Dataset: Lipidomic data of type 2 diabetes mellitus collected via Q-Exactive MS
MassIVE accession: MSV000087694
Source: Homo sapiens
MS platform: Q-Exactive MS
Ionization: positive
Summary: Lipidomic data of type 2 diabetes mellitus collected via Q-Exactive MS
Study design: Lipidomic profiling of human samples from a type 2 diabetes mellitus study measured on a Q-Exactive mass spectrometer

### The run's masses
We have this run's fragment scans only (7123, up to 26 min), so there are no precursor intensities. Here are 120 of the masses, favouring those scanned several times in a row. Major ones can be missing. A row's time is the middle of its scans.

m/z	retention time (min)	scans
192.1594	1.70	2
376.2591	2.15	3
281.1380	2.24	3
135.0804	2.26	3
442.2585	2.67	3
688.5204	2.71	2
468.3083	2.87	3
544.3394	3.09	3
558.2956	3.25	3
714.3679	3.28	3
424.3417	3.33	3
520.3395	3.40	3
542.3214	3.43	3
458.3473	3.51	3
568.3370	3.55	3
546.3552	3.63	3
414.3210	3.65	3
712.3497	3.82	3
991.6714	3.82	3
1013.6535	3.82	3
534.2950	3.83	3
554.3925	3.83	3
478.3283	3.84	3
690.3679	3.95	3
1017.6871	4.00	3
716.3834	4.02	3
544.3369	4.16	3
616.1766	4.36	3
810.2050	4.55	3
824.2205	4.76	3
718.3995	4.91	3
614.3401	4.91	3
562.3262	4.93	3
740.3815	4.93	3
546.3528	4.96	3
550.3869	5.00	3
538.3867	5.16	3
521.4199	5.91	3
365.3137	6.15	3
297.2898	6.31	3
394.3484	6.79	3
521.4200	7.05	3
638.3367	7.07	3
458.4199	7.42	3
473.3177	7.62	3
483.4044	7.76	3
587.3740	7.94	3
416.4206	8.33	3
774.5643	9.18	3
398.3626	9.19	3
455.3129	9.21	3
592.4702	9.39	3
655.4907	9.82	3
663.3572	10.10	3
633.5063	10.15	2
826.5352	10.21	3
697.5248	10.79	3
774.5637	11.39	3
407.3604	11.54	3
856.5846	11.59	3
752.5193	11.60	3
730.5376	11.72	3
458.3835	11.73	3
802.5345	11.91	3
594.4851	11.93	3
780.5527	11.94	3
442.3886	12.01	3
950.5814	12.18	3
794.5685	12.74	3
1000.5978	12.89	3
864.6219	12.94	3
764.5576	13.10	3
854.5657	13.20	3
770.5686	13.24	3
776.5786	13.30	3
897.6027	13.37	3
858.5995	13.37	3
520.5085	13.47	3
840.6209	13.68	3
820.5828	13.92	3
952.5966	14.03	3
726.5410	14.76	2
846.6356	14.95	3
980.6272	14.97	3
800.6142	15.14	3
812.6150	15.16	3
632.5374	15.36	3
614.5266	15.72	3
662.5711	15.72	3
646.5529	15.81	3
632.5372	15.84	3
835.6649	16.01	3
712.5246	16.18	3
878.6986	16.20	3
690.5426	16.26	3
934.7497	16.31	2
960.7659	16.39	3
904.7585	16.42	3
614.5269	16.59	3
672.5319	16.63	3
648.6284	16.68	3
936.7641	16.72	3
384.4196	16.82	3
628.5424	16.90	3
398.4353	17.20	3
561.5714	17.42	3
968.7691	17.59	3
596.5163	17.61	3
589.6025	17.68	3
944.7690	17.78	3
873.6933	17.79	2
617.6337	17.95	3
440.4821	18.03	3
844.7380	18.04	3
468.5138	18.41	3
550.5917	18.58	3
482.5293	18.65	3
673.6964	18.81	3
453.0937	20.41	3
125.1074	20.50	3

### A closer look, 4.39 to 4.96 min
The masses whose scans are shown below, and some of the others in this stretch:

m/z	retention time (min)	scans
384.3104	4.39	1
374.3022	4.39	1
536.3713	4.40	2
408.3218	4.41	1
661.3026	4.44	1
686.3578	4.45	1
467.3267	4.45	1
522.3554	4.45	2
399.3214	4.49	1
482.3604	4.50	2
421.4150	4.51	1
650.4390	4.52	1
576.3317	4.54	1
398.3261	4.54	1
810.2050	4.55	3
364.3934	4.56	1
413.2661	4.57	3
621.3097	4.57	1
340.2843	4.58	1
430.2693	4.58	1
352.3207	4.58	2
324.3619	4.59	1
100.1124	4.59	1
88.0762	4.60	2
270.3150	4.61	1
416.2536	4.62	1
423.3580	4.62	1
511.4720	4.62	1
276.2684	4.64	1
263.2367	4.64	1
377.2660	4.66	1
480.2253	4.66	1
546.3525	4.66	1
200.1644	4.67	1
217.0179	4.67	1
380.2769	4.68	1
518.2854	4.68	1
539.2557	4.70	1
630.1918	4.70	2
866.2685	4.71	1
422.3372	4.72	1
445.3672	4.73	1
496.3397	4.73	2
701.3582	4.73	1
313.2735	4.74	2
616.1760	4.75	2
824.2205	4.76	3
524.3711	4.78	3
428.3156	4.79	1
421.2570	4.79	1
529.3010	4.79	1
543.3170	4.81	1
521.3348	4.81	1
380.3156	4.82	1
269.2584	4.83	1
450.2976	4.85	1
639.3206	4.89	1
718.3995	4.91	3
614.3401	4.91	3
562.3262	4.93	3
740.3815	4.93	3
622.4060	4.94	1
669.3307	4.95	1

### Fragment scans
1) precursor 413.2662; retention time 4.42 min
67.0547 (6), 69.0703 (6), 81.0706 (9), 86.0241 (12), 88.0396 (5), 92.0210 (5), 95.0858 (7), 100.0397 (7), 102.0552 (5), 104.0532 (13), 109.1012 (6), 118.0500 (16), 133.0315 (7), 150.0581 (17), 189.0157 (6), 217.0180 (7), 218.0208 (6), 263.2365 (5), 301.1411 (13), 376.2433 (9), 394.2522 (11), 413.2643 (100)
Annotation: Fragments with one fitting formula: 118.0500 C4H8NO3+, 109.1012 C8H13+, 102.0552 C4H8NO2+, 100.0397 C4H6NO2+, 95.0858 C7H11+, 88.0396 C3H6NO2+, 86.0241 C3H4NO2+, 81.0706 C6H9+, 69.0703 C5H9+, 67.0547 C5H7+. No confident formula. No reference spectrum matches.

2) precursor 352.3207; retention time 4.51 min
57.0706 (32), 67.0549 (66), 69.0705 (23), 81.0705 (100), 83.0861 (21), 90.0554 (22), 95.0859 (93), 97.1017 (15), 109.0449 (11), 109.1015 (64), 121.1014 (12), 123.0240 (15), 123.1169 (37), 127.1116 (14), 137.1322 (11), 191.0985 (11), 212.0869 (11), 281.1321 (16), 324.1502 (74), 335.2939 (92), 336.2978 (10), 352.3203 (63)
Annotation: The ion is C22H42NO2+.
Assigned peaks: 57.0706 = C4H9+; 67.0549 = C5H7+; 69.0705 = C5H9+; 81.0705 = C6H9+; 83.0861 = C6H11+; 90.0554 = C3H8NO2+; 95.0859 = C7H11+; 97.1017 = C7H13+; 109.1015 = C8H13+; 121.1014 = C9H13+; 123.1169 = C9H15+; 127.1116 = C8H15O+; 137.1322 = C10H17+; 352.3203 = C22H42NO2+ precursor

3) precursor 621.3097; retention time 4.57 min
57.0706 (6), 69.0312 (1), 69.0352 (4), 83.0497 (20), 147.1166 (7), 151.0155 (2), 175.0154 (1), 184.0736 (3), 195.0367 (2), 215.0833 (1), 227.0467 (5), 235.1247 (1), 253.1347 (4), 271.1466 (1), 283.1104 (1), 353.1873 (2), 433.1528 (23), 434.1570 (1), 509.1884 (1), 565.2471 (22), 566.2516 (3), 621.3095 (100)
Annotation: Best ion formula, uncertain: C33H51O7P2+.

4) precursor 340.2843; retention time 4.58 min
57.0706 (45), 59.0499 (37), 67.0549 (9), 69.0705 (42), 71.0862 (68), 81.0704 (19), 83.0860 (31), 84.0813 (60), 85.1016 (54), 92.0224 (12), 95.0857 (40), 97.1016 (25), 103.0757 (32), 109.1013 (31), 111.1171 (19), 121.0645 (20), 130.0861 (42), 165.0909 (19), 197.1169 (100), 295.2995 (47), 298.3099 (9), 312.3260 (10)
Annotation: The ion is C20H38NO3+.
Assigned peaks: 57.0706 = C4H9+; 59.0499 = C3H7O+; 67.0549 = C5H7+; 69.0705 = C5H9+; 71.0862 = C5H11+; 81.0704 = C6H9+; 83.0860 = C6H11+; 85.1016 = C6H13+; 95.0857 = C7H11+; 97.1016 = C7H13+; 103.0757 = C5H11O2+; 109.1013 = C8H13+; 111.1171 = C8H15+; 121.0645 = C8H9O+; 165.0909 = C10H13O2+; 197.1169 = C11H17O3+

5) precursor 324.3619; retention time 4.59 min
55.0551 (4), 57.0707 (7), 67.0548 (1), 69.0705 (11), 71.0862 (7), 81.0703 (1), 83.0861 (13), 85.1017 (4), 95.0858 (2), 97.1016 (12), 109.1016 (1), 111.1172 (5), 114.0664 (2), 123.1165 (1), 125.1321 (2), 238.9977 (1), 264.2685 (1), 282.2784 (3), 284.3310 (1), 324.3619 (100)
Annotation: The ion is C22H46N+.
Assigned peaks: 55.0551 = C4H7+; 57.0707 = C4H9+; 69.0705 = C5H9+; 71.0862 = C5H11+; 81.0703 = C6H9+; 83.0861 = C6H11+; 85.1017 = C6H13+; 95.0858 = C7H11+; 97.1016 = C7H13+; 109.1016 = C8H13+; 111.1172 = C8H15+; 123.1165 = C9H15+; 125.1321 = C9H17+; 284.3310 = C19H42N+; 324.3619 = C22H46N+ precursor

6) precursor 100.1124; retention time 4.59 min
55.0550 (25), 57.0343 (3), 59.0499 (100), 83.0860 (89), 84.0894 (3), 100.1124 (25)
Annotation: The ion is C6H14N+.
Assigned peaks: 55.0550 = C4H7+; 83.0860 = C6H11+; 100.1124 = C6H14N+ precursor

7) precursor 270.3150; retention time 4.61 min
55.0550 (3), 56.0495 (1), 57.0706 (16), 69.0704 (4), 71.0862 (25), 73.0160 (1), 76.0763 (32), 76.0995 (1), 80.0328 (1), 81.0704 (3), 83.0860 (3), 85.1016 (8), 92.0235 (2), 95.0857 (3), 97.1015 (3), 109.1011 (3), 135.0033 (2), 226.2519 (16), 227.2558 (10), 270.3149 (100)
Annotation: The ion is C18H40N+.

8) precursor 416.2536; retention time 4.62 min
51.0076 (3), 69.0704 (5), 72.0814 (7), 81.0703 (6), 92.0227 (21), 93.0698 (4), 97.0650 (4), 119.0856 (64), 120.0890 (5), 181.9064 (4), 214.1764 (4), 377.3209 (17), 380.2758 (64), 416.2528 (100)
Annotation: Fragments with one fitting formula: 119.0856 C9H11+, 97.0650 C6H9O+, 93.0698 C7H9+, 81.0703 C6H9+, 72.0814 C4H10N+, 69.0704 C5H9+. No confident formula. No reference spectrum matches.

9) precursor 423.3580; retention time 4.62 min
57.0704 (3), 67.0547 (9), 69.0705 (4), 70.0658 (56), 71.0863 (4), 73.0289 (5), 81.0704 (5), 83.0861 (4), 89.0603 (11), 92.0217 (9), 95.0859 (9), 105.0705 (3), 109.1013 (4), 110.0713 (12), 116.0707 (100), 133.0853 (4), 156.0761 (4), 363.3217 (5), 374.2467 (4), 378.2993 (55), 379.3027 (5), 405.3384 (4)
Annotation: C25H47N2O3+; most likely C25H43NO3 as [M+NH4]+. No structure assigned. Class: Carboxylic acids and derivatives.
Assigned peaks: 67.0547 = C5H7+; 70.0658 = C4H8N+; 73.0289 = C3H5O2+; 81.0704 = C6H9+; 95.0859 = C7H11+; 116.0707 = C5H10NO2+

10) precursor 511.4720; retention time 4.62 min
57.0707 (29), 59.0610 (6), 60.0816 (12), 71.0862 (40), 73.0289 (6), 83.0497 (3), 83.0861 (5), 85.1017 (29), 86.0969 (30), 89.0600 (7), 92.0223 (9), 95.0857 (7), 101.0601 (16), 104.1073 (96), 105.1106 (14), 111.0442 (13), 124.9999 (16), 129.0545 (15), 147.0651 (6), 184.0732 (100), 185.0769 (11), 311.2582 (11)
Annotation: Fragments with one fitting formula: 129.0545 C6H9O3+, 111.0442 C6H7O2+, 104.1073 C5H14NO+, 101.0601 C5H9O2+, 95.0857 C7H11+, 89.0600 C4H9O2+, 86.0969 C5H12N+, 85.1017 C6H13+, 83.0861 C6H11+, 73.0289 C3H5O2+, 71.0862 C5H11+, 59.0610 C2H7N2+. Often a marker: 104.1073 (choline); isomers are possible. No confident formula. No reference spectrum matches.

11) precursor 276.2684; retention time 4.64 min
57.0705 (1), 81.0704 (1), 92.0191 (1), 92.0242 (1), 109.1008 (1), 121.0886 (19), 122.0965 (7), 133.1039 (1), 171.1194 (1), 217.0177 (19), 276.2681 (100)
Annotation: Best ion formula, uncertain: C19H34N+.
Assigned peaks: 57.0705 = C4H9+; 121.0886 = C8H11N+•; 122.0965 = C8H12N+; 276.2681 = C19H34N+ precursor

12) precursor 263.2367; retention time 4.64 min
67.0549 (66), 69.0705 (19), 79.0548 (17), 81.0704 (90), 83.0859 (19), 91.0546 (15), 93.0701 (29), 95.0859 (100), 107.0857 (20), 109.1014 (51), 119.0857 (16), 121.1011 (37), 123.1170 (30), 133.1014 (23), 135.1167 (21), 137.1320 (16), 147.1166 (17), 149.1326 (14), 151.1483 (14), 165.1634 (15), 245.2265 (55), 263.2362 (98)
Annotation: The ion is C18H31O+. Class: Fatty Acyls.
Assigned peaks: 67.0549 = C5H7+; 69.0705 = C5H9+; 79.0548 = C6H7+; 81.0704 = C6H9+; 83.0859 = C6H11+; 91.0546 = C7H7+; 93.0701 = C7H9+; 95.0859 = C7H11+; 107.0857 = C8H11+; 109.1014 = C8H13+; 119.0857 = C9H11+; 121.1011 = C9H13+; 123.1170 = C9H15+; 133.1014 = C10H13+; 135.1167 = C10H15+; 137.1320 = C10H17+; 147.1166 = C11H15+; 149.1326 = C11H17+; 151.1483 = C11H19+; 165.1634 = C12H21+; 245.2265 = C18H29+; 263.2362 = C18H31O+ precursor

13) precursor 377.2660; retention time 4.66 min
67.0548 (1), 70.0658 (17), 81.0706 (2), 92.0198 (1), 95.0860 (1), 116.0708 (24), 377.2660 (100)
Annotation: Best ion formula, uncertain: C18H37N2O6+.
Assigned peaks: 70.0658 = C4H8N+; 81.0706 = C6H9+; 116.0708 = C5H10NO2+; 377.2660 = C18H37N2O6+ precursor

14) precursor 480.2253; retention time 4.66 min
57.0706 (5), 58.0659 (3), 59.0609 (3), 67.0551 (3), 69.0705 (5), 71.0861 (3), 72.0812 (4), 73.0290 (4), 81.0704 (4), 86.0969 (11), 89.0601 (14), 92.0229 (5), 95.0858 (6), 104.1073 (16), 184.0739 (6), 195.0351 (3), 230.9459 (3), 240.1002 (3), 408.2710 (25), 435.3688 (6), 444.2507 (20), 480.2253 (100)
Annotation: Mass differences fit HCl to 444.2507. Fragments with one fitting formula: 104.1073 C5H14NO+, 95.0858 C7H11+, 89.0601 C4H9O2+, 86.0969 C5H12N+, 81.0704 C6H9+, 73.0290 C3H5O2+, 72.0812 C4H10N+, 71.0861 C5H11+, 69.0705 C5H9+, 59.0609 C2H7N2+. Often a marker: 104.1073 (choline), 89.0601 (polyethylene glycol unit); isomers are possible. No confident formula. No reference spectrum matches.

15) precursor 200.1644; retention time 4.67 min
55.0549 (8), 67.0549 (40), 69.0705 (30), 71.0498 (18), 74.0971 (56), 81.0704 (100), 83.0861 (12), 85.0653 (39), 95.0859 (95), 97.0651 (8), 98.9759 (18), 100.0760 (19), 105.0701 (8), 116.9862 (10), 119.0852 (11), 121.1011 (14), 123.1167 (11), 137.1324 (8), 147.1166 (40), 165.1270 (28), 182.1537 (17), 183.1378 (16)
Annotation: The ion is C11H22NO2+.
Assigned peaks: 55.0549 = C4H7+; 67.0549 = C5H7+; 69.0705 = C5H9+; 71.0498 = C4H7O+; 74.0971 = C4H12N+; 81.0704 = C6H9+; 83.0861 = C6H11+; 85.0653 = C5H9O+; 95.0859 = C7H11+; 97.0651 = C6H9O+; 100.0760 = C5H10NO+; 105.0701 = C8H9+; 119.0852 = C9H11+; 121.1011 = C9H13+; 123.1167 = C9H15+; 137.1324 = C10H17+; 147.1166 = C11H15+; 165.1270 = C11H17O+; 182.1537 = C11H20NO+; 183.1378 = C11H19O2+

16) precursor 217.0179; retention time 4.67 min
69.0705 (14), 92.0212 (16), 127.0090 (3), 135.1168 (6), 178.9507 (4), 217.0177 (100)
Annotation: No confident formula. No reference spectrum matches.

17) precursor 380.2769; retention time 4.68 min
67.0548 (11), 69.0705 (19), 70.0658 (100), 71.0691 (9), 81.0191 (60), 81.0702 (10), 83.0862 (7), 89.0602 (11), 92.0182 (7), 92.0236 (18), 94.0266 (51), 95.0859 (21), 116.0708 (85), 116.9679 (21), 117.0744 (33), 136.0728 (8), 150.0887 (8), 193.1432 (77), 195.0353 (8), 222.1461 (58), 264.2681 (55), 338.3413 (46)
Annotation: Fragments with one fitting formula: 116.0708 C5H10NO2+, 95.0859 C7H11+, 89.0602 C4H9O2+, 83.0862 C6H11+, 81.0702 C6H9+, 70.0658 C4H8N+, 69.0705 C5H9+, 67.0548 C5H7+. Often a marker: 70.0658 (proline immonium); isomers are possible. No confident formula. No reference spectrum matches.

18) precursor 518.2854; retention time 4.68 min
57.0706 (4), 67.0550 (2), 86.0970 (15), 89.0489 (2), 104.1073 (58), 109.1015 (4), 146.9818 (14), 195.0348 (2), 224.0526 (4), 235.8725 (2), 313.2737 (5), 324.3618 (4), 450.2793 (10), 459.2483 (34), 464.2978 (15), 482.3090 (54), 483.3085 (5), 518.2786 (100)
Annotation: Fragments with one fitting formula: 109.1015 C8H13+, 104.1073 C5H14NO+, 86.0970 C5H12N+. Often a marker: 104.1073 (choline), 86.0970 (leucine or isoleucine immonium); isomers are possible. No confident formula. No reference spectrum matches.

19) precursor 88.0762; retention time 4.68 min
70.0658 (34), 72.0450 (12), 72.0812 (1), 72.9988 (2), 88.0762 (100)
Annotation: C4H10NO+; most likely C4H9NO as [M+H]+. No structure assigned.
Assigned peaks: 70.0658 = C4H8N+; 72.0450 = C3H6NO+; 88.0762 = C4H10NO+ precursor

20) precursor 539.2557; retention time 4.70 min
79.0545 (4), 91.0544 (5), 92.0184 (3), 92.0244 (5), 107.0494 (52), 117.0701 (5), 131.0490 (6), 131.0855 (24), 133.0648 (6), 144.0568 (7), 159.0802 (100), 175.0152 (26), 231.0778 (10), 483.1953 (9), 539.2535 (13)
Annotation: Fragments with one fitting formula: 131.0855 C10H11+, 131.0490 C9H7O+, 117.0701 C9H9+, 107.0494 C7H7O+, 91.0544 C7H7+. No confident formula. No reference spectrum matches.

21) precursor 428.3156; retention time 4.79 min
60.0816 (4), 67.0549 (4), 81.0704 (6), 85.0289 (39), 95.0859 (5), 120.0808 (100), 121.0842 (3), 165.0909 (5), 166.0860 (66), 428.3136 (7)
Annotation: C27H42NO3+; most likely C27H41NO3 as [M+H]+. No structure assigned. Class: Carboxylic acids and derivatives.
Assigned peaks: 67.0549 = C5H7+; 81.0704 = C6H9+; 85.0289 = C4H5O2+; 95.0859 = C7H11+; 120.0808 = C8H10N+; 165.0909 = C10H13O2+; 166.0860 = C9H12NO2+; 428.3136 = C27H42NO3+ precursor

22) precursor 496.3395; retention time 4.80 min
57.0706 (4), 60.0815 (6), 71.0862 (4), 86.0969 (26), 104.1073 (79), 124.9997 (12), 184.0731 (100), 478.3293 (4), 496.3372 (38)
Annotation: [M+H]+ of LPC 16:0, C24H50NO7P (rule-based lipid annotation).
Assigned peaks: 60.0815 = C3H10N+; 71.0862 = C5H11+; 86.0969 = C5H12N+; 104.1073 = C5H14NO+; 124.9997 = C2H6O4P+; 184.0731 = C5H15NO4P+; 478.3293 = C24H49NO6P+; 496.3372 = C24H51NO7P+ precursor

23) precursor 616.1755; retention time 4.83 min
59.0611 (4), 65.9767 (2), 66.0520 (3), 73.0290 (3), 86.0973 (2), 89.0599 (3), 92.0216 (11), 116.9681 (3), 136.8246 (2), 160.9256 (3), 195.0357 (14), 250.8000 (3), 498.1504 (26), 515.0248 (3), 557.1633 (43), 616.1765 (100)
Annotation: Fragments with one fitting formula: 89.0599 C4H9O2+, 73.0290 C3H5O2+. No confident formula. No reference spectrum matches.

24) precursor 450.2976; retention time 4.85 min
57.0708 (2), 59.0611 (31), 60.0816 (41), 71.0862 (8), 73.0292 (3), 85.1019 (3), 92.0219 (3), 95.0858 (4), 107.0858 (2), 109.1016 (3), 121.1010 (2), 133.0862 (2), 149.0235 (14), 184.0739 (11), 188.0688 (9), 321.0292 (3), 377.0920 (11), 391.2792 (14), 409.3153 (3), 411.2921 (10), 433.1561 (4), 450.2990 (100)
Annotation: Comes out with scan 21, and the two masses fit one molecule, C27H41NO3, as [M+H]+ there and [M+Na]+ here. Likely the lipid FA 18:2 amide of phenylalanine (C27H41NO3, [M+Na]+). Another ion of the same compound would help confirm this.
Assigned peaks: 57.0708 = C4H9+; 60.0816 = C3H10N+; 71.0862 = C5H11+; 73.0292 = C3H5O2+; 85.1019 = C6H13+; 95.0858 = C7H11+; 107.0858 = C8H11+; 109.1016 = C8H13+; 121.1010 = C9H13+; 149.0235 = C8H5O3+; 188.0688 = C9H11NNaO2+; 450.2990 = C27H41NNaO3+ precursor

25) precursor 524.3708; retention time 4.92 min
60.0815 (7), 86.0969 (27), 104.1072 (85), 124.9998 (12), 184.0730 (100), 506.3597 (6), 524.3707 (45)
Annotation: Lipid: LPC 18:0 (C26H54NO7P, [M+H]+).
Assigned peaks: 60.0815 = C3H10N+; 86.0969 = C5H12N+; 104.1072 = C5H14NO+; 124.9998 = C2H6O4P+; 184.0730 = C5H15NO4P+; 524.3707 = C26H55NO7P+ precursor

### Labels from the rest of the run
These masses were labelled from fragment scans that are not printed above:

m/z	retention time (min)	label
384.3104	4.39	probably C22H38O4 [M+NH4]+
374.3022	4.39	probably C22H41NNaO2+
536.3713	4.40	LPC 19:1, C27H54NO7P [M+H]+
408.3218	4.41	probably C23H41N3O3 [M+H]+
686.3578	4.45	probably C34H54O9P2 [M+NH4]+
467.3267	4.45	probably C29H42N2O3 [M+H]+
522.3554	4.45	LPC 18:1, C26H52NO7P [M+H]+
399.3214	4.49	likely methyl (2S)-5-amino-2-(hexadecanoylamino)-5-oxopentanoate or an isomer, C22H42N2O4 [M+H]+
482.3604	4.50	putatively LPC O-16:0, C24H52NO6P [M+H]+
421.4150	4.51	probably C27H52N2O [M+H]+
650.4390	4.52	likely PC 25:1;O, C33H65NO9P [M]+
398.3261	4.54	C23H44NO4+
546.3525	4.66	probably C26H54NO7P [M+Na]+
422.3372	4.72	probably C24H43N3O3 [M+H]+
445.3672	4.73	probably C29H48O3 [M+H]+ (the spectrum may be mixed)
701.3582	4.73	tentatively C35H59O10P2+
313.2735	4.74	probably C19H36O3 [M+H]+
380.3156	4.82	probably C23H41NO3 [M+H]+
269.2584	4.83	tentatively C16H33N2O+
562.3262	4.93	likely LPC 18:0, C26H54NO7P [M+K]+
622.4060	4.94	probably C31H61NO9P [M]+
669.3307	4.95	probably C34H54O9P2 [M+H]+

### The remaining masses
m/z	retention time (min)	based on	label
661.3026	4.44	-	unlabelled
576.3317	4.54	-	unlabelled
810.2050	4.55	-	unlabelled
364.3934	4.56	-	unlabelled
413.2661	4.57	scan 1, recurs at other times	unlabelled (perhaps background, or a peak's tail)
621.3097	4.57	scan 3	tentatively C33H51O7P2+
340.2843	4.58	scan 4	C20H38NO3+
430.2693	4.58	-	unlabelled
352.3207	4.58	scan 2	C22H42NO2+
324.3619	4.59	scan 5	C22H46N+
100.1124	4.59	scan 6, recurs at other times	C6H14N+ (perhaps background, or a peak's tail)
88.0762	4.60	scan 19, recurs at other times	probably C4H9NO [M+H]+ (perhaps background, or a peak's tail)
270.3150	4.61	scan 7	probably C18H40N+
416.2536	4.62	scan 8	unlabelled
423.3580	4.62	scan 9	probably C25H43NO3 [M+NH4]+
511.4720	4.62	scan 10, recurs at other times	unlabelled (perhaps background, or a peak's tail)
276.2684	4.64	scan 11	tentatively C19H34N+
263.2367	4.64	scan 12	C18H31O+
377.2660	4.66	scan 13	tentatively C18H37N2O6+
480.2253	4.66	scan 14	unlabelled
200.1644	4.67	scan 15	C11H22NO2+
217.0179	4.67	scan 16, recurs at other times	unlabelled (perhaps background, or a peak's tail)
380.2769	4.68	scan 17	unlabelled
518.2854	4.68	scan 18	unlabelled
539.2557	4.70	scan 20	unlabelled
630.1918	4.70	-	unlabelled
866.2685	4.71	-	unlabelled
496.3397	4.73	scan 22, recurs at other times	LPC 16:0, C24H50NO7P [M+H]+ (perhaps background, or a peak's tail)
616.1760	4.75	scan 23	unlabelled
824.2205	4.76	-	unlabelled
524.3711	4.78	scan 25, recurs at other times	LPC 18:0, C26H54NO7P [M+H]+ (perhaps background, or a peak's tail)
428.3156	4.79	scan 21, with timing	probably [M+H]+ of the molecule that gives 450.2976 (likely FA 18:2 amide of phenylalanine)
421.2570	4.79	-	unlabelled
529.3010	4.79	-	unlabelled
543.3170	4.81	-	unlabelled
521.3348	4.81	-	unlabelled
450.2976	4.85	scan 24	likely FA 18:2 amide of phenylalanine, C27H41NO3 [M+Na]+
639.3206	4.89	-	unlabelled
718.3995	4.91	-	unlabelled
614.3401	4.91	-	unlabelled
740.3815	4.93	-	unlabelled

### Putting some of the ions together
- At 4.85 min, 2 masses probably come from one molecule, likely FA 18:2 amide of phenylalanine (C27H41NO3): 450.2976 [M+Na]+ and 428.3156 [M+H]+.